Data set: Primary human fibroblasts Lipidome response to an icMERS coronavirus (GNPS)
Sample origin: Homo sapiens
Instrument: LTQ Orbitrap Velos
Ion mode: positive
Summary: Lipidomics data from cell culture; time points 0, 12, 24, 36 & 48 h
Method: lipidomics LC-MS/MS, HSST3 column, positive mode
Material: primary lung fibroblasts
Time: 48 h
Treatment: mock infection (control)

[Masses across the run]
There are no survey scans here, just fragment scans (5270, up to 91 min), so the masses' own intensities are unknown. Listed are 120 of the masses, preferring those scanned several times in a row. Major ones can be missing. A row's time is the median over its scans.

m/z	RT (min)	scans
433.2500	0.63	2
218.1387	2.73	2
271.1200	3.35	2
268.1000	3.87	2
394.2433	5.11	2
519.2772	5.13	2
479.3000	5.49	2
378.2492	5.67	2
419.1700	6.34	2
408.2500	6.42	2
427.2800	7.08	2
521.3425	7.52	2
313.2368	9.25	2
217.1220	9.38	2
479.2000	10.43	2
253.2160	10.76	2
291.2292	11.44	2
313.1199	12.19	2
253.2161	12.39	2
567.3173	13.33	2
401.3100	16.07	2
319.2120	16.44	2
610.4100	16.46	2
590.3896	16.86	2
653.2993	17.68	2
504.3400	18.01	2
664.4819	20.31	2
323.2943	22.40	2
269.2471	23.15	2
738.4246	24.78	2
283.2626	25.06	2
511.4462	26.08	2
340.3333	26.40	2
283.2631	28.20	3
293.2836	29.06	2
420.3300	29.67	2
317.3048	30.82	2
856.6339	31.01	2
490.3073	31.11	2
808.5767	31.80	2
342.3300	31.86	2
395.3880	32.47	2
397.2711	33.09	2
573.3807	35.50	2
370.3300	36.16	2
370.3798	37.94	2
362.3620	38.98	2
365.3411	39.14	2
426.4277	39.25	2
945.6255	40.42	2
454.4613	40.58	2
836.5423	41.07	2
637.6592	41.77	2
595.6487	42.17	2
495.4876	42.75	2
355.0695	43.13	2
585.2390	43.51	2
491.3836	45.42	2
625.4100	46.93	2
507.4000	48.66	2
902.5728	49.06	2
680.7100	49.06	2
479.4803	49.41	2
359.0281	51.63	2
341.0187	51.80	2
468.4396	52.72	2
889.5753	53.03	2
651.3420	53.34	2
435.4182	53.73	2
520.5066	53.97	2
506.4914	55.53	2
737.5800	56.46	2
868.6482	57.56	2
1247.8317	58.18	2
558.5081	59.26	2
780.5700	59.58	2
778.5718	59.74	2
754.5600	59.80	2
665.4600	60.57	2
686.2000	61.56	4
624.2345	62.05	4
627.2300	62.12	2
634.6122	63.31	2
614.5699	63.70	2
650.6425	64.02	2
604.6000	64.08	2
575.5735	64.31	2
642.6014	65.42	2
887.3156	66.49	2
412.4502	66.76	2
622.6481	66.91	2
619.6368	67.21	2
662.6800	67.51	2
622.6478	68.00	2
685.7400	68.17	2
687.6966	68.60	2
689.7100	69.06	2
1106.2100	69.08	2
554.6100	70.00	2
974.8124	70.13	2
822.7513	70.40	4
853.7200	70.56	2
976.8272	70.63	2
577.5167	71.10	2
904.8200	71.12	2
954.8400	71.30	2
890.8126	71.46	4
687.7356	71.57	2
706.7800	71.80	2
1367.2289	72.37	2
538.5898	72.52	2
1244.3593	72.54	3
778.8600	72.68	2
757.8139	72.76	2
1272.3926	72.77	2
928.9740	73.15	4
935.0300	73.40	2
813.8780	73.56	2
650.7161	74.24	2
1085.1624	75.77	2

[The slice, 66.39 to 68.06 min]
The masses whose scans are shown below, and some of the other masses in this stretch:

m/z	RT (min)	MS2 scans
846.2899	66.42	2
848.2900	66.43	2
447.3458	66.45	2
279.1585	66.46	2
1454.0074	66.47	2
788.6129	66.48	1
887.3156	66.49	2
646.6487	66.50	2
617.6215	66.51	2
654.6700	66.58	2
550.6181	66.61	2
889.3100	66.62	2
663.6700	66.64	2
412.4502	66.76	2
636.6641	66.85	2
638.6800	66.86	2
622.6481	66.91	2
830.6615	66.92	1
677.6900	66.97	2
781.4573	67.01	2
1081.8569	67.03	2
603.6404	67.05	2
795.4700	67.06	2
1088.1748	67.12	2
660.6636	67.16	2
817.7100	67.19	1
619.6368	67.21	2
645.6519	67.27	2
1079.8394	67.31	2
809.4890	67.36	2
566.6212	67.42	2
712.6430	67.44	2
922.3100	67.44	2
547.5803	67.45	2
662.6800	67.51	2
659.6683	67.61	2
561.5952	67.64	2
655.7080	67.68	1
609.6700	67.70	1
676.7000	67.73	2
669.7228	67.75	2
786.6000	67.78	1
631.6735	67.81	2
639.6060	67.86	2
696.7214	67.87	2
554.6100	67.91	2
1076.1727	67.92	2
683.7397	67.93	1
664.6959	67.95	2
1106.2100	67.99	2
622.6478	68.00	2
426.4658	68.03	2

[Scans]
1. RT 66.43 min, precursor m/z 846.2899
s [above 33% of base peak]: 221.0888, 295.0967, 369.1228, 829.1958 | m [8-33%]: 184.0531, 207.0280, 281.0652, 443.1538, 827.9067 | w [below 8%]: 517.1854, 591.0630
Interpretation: Reads as siloxane background ion. A better scan would help confirm this. (p = 0.93)

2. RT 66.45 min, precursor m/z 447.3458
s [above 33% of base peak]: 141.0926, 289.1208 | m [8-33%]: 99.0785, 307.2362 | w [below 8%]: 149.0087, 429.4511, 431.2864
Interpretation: C28H47O4+; most likely C28H46O4 as [M+H]+. No structure assigned. Some main peaks are unassigned, so the spectrum may be mixed.

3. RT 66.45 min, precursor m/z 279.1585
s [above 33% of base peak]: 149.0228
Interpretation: C16H23O4+; most likely C16H22O4 as [M+H]+. No structure assigned. (p = 0.91).
Annotated peaks:
  m/z 149.0228 C8H5O3+
Chance of each structure for C16H22O4 [M+H]+:
  Octyl hydrogen phthalate, CCCCCCCCOC(=O)c1ccccc1C(=O)O: 0.18
  Dibutyl phthalate, CCCCOC(=O)c1ccccc1C(=O)OCCCC: 0.05
  Diisobutyl phthalate, CC(C)COC(=O)c1ccccc1C(=O)OCC(C)C: 0.04
  not listed: 0.73

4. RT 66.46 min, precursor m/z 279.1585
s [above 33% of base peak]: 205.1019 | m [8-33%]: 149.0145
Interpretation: Best ion formula, uncertain: C16H23O4+.

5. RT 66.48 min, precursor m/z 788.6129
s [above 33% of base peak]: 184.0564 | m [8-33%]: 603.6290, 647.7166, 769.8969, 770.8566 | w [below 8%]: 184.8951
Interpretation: Best ion formula, uncertain: C44H87NO8P+. A better scan would help confirm this.

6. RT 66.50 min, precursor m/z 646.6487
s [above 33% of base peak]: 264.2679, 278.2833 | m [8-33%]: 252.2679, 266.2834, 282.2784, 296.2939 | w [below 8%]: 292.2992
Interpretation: Cer 43:1;O2, C43H85NO3, [M+H-H2O]+; ceramide by its class-specific fragments.
Annotated peaks:
  m/z 252.2679 C17H34N+
  m/z 264.2679 C18H34N+
  m/z 266.2834 C18H36N+
  m/z 278.2833 C19H36N+
  m/z 282.2784 C18H36NO+
  m/z 292.2992 C20H38N+
  m/z 296.2939 C19H38NO+

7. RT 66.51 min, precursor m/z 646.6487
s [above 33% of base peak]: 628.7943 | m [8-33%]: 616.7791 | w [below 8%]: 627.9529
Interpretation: Composition C43H84NO2+; not identified further. A better scan would help confirm this. Some main peaks are unassigned, so the spectrum may be mixed.

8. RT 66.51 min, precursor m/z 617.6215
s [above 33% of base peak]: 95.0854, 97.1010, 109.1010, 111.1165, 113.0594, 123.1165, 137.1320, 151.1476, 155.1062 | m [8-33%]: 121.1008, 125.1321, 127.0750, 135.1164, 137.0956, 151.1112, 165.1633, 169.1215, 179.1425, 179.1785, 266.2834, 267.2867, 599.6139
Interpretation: Precursor ion composition C42H81O2+; no structure assigned.
Annotated peaks:
  m/z 95.0854 C7H11+
  m/z 97.1010 C7H13+
  m/z 109.1010 C8H13+
  m/z 111.1165 C8H15+
  m/z 113.0594 C6H9O2+
  m/z 121.1008 C9H13+
  m/z 123.1165 C9H15+
  m/z 125.1321 C9H17+
  m/z 127.0750 C7H11O2+
  m/z 135.1164 C10H15+
  m/z 137.0956 C9H13O+
  m/z 137.1320 C10H17+
  m/z 151.1112 C10H15O+
  m/z 151.1476 C11H19+
  m/z 155.1062 C9H15O2+
  m/z 165.1633 C12H21+
  m/z 169.1215 C10H17O2+
  m/z 179.1425 C12H19O+
  m/z 179.1785 C13H23+
  m/z 599.6139 C42H79O+ (loss of H2O)

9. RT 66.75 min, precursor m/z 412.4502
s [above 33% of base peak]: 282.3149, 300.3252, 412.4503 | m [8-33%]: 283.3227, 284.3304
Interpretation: C27H58NO+; most likely C27H58NO as [M]+. No structure assigned. (p = 0.92).
Annotated peaks:
  m/z 282.3149 C19H40N+
  m/z 284.3304 C19H42N+
  m/z 300.3252 C19H42NO+
  m/z 412.4503 C27H58NO+ (precursor)

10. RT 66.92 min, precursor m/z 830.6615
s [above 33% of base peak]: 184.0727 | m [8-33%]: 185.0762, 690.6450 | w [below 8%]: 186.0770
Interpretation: [M+H]+ of PC 39:1, C47H92NO8P (rule-based lipid annotation).
Annotated peaks:
  m/z 184.0727 C5H15NO4P+
  m/z 690.6450 C41H89NO4P+

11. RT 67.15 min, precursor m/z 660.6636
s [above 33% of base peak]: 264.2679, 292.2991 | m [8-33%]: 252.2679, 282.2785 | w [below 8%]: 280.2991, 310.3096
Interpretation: ceramide; Cer 44:1;O2; C44H87NO3; [M+H-H2O]+. Only the total of carbons and double bonds is known.
Annotated peaks:
  m/z 252.2679 C17H34N+
  m/z 264.2679 C18H34N+
  m/z 280.2991 C19H38N+
  m/z 282.2785 C18H36NO+
  m/z 292.2991 C20H38N+
  m/z 310.3096 C20H40NO+

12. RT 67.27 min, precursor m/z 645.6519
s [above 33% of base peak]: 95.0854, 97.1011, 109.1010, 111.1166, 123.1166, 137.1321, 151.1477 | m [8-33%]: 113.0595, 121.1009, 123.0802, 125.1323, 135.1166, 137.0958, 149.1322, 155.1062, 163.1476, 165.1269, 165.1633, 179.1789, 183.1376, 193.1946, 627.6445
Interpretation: Best ion formula, uncertain: C44H85O2+. (p = 0.64).
Annotated peaks:
  m/z 95.0854 C7H11+
  m/z 97.1011 C7H13+
  m/z 109.1010 C8H13+
  m/z 111.1166 C8H15+
  m/z 113.0595 C6H9O2+
  m/z 121.1009 C9H13+
  m/z 123.0802 C8H11O+
  m/z 123.1166 C9H15+
  m/z 125.1323 C9H17+
  m/z 135.1166 C10H15+
  m/z 137.0958 C9H13O+
  m/z 137.1321 C10H17+
  m/z 149.1322 C11H17+
  m/z 151.1477 C11H19+
  m/z 155.1062 C9H15O2+
  m/z 163.1476 C12H19+
  m/z 165.1269 C11H17O+
  m/z 165.1633 C12H21+
  m/z 179.1789 C13H23+
  m/z 183.1376 C11H19O2+
  m/z 193.1946 C14H25+
  m/z 627.6445 C44H83O+ (loss of H2O)

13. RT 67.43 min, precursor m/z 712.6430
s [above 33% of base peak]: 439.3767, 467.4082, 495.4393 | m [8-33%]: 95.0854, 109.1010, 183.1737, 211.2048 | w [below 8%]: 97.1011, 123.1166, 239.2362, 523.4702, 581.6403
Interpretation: triacylglycerol; TG 40:0; C43H82O6; [M+NH4]+. Only the total of carbons and double bonds is known.
Annotated peaks:
  m/z 95.0854 C7H11+
  m/z 97.1011 C7H13+
  m/z 109.1010 C8H13+
  m/z 123.1166 C9H15+
  m/z 183.1737 C12H23O+
  m/z 211.2048 C14H27O+
  m/z 239.2362 C16H31O+
  m/z 439.3767 C27H51O4+
  m/z 467.4082 C29H55O4+
  m/z 495.4393 C31H59O4+
  m/z 523.4702 C33H63O4+

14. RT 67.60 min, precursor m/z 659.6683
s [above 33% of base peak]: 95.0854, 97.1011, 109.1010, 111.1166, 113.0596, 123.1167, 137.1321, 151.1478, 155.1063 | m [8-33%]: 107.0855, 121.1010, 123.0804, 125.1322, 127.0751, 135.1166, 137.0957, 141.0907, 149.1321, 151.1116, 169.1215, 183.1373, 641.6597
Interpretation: The ion is best explained as C45H87O2+.
Annotated peaks:
  m/z 95.0854 C7H11+
  m/z 97.1011 C7H13+
  m/z 107.0855 C8H11+
  m/z 109.1010 C8H13+
  m/z 111.1166 C8H15+
  m/z 113.0596 C6H9O2+
  m/z 121.1010 C9H13+
  m/z 123.0804 C8H11O+
  m/z 123.1167 C9H15+
  m/z 125.1322 C9H17+
  m/z 127.0751 C7H11O2+
  m/z 135.1166 C10H15+
  m/z 137.0957 C9H13O+
  m/z 137.1321 C10H17+
  m/z 141.0907 C8H13O2+
  m/z 149.1321 C11H17+
  m/z 151.1116 C10H15O+
  m/z 151.1478 C11H19+
  m/z 155.1063 C9H15O2+
  m/z 169.1215 C10H17O2+
  m/z 183.1373 C11H19O2+
  m/z 641.6597 C45H85O+ (loss of H2O)

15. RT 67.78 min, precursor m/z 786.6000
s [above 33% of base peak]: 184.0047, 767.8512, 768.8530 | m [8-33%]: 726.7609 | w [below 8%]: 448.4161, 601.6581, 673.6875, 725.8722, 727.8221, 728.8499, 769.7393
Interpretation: Best ion formula, uncertain: C44H85NO8P+.

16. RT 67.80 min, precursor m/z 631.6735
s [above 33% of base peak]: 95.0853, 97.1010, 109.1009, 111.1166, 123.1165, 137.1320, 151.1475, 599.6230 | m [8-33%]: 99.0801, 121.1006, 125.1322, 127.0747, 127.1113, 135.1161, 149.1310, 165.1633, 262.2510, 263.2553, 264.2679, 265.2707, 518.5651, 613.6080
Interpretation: Ranked ion formulas (unconfirmed): C44H87O+, score 0.23. Fragments with one fitting formula: 165.1633 C12H21+, 151.1475 C11H19+, 137.1320 C10H17+, 135.1161 C10H15+, 125.1322 C9H17+, 123.1165 C9H15+, 121.1006 C9H13+, 111.1166 C8H15+, 109.1009 C8H13+, 97.1010 C7H13+, 95.0853 C7H11+.

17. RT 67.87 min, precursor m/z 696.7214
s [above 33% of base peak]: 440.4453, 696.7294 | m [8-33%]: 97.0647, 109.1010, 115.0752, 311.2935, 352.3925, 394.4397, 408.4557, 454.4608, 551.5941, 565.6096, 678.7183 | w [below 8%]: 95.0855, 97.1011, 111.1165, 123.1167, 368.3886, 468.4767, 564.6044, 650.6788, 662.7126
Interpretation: Ranked ion formulas (unconfirmed): C45H94NO3+, score 0.46. Fragments with one fitting formula: 123.1167 C9H15+, 111.1165 C8H15+, 109.1010 C8H13+, 97.1011 C7H13+, 95.0855 C7H11+.

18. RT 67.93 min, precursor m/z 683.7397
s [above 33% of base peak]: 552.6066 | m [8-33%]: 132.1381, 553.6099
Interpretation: Reads as inorganic or metal-containing ion. (p = 0.80)

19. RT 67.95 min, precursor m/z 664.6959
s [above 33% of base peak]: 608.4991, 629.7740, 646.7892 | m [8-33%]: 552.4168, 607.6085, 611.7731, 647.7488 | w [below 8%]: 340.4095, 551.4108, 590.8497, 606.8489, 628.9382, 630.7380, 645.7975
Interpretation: Best ion formula, uncertain: C44H90NO2+. A better scan would help confirm this. Some main peaks are unassigned, so the spectrum may be mixed.

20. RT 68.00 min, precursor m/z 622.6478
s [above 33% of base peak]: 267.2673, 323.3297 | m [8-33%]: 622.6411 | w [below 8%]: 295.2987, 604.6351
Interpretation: Best ion formula, uncertain: C41H84NO2+. (p = 0.86).
Annotated peaks:
  m/z 267.2673 C18H35O+
  m/z 295.2987 C20H39O+
  m/z 323.3297 C22H43O+
  m/z 604.6351 C41H82NO+ (loss of H2O)
  m/z 622.6411 C41H84NO2+ (precursor)

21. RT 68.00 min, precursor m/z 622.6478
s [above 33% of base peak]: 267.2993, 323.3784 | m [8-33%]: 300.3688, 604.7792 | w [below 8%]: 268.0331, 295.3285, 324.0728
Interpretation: Best ion formula, uncertain: C41H84NO2+. A better scan would help confirm this. Some main peaks are unassigned, so the spectrum may be mixed.

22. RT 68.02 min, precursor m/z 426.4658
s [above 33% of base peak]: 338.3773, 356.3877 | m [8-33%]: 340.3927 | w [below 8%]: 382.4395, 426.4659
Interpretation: Composition C28H60NO+; not identified further. (p = 0.98). Class: Organonitrogen compounds.
Annotated peaks:
  m/z 338.3773 C23H48N+ (loss of C5H12O)
  m/z 340.3927 C23H50N+ (loss of C5H10O)
  m/z 356.3877 C23H50NO+ (loss of C5H10)
  m/z 382.4395 C26H56N+ (loss of C2H4O)
  m/z 426.4659 C28H60NO+ (precursor)

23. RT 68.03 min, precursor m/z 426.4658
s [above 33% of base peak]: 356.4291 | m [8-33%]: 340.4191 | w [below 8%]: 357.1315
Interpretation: Composition C28H60NO+; not identified further. A better scan would help confirm this. Some main peaks are unassigned, so the spectrum may be mixed.

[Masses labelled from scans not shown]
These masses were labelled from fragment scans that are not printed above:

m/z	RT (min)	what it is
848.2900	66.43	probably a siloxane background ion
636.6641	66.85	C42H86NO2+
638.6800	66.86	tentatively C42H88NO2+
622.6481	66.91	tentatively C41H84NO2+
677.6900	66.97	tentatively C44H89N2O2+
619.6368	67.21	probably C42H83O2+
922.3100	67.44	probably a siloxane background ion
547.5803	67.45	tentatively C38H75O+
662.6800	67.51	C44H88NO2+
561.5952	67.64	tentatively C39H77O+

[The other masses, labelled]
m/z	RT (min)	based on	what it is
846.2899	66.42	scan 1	probably a siloxane background ion
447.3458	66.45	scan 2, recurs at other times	probably C28H46O4 [M+H]+ (the spectrum may be mixed) (perhaps background, or a peak's tail)
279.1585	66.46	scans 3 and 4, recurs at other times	probably C16H22O4 [M+H]+ (perhaps background, or a peak's tail)
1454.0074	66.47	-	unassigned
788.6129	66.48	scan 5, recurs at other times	tentatively C44H87NO8P+ (perhaps background, or a peak's tail)
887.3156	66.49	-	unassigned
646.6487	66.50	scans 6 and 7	Cer 43:1;O2, C43H85NO3 [M+H-H2O]+
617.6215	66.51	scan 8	C42H81O2+
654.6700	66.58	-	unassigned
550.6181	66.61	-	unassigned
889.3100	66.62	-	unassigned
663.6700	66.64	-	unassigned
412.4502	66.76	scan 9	probably C27H58NO [M]+
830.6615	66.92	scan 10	PC 39:1, C47H92NO8P [M+H]+
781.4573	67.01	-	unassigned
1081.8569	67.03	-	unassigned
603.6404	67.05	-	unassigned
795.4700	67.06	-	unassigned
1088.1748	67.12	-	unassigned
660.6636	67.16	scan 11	Cer 44:1;O2, C44H87NO3 [M+H-H2O]+
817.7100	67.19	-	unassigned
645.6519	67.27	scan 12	tentatively C44H85O2+
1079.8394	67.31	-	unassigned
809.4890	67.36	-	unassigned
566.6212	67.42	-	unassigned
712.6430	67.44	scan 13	TG 40:0, C43H82O6 [M+NH4]+
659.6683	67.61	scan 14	C45H87O2+
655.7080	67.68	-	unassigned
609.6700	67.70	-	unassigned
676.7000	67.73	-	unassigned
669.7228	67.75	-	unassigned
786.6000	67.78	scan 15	tentatively C44H85NO8P+
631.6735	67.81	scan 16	unassigned
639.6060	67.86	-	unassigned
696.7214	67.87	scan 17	unassigned
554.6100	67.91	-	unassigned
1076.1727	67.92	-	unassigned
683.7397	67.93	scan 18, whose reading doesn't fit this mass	unassigned
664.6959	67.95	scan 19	tentatively C44H90NO2+ (the spectrum may be mixed)
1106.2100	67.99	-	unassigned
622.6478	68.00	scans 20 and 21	tentatively C41H84NO2+
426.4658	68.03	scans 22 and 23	C28H60NO+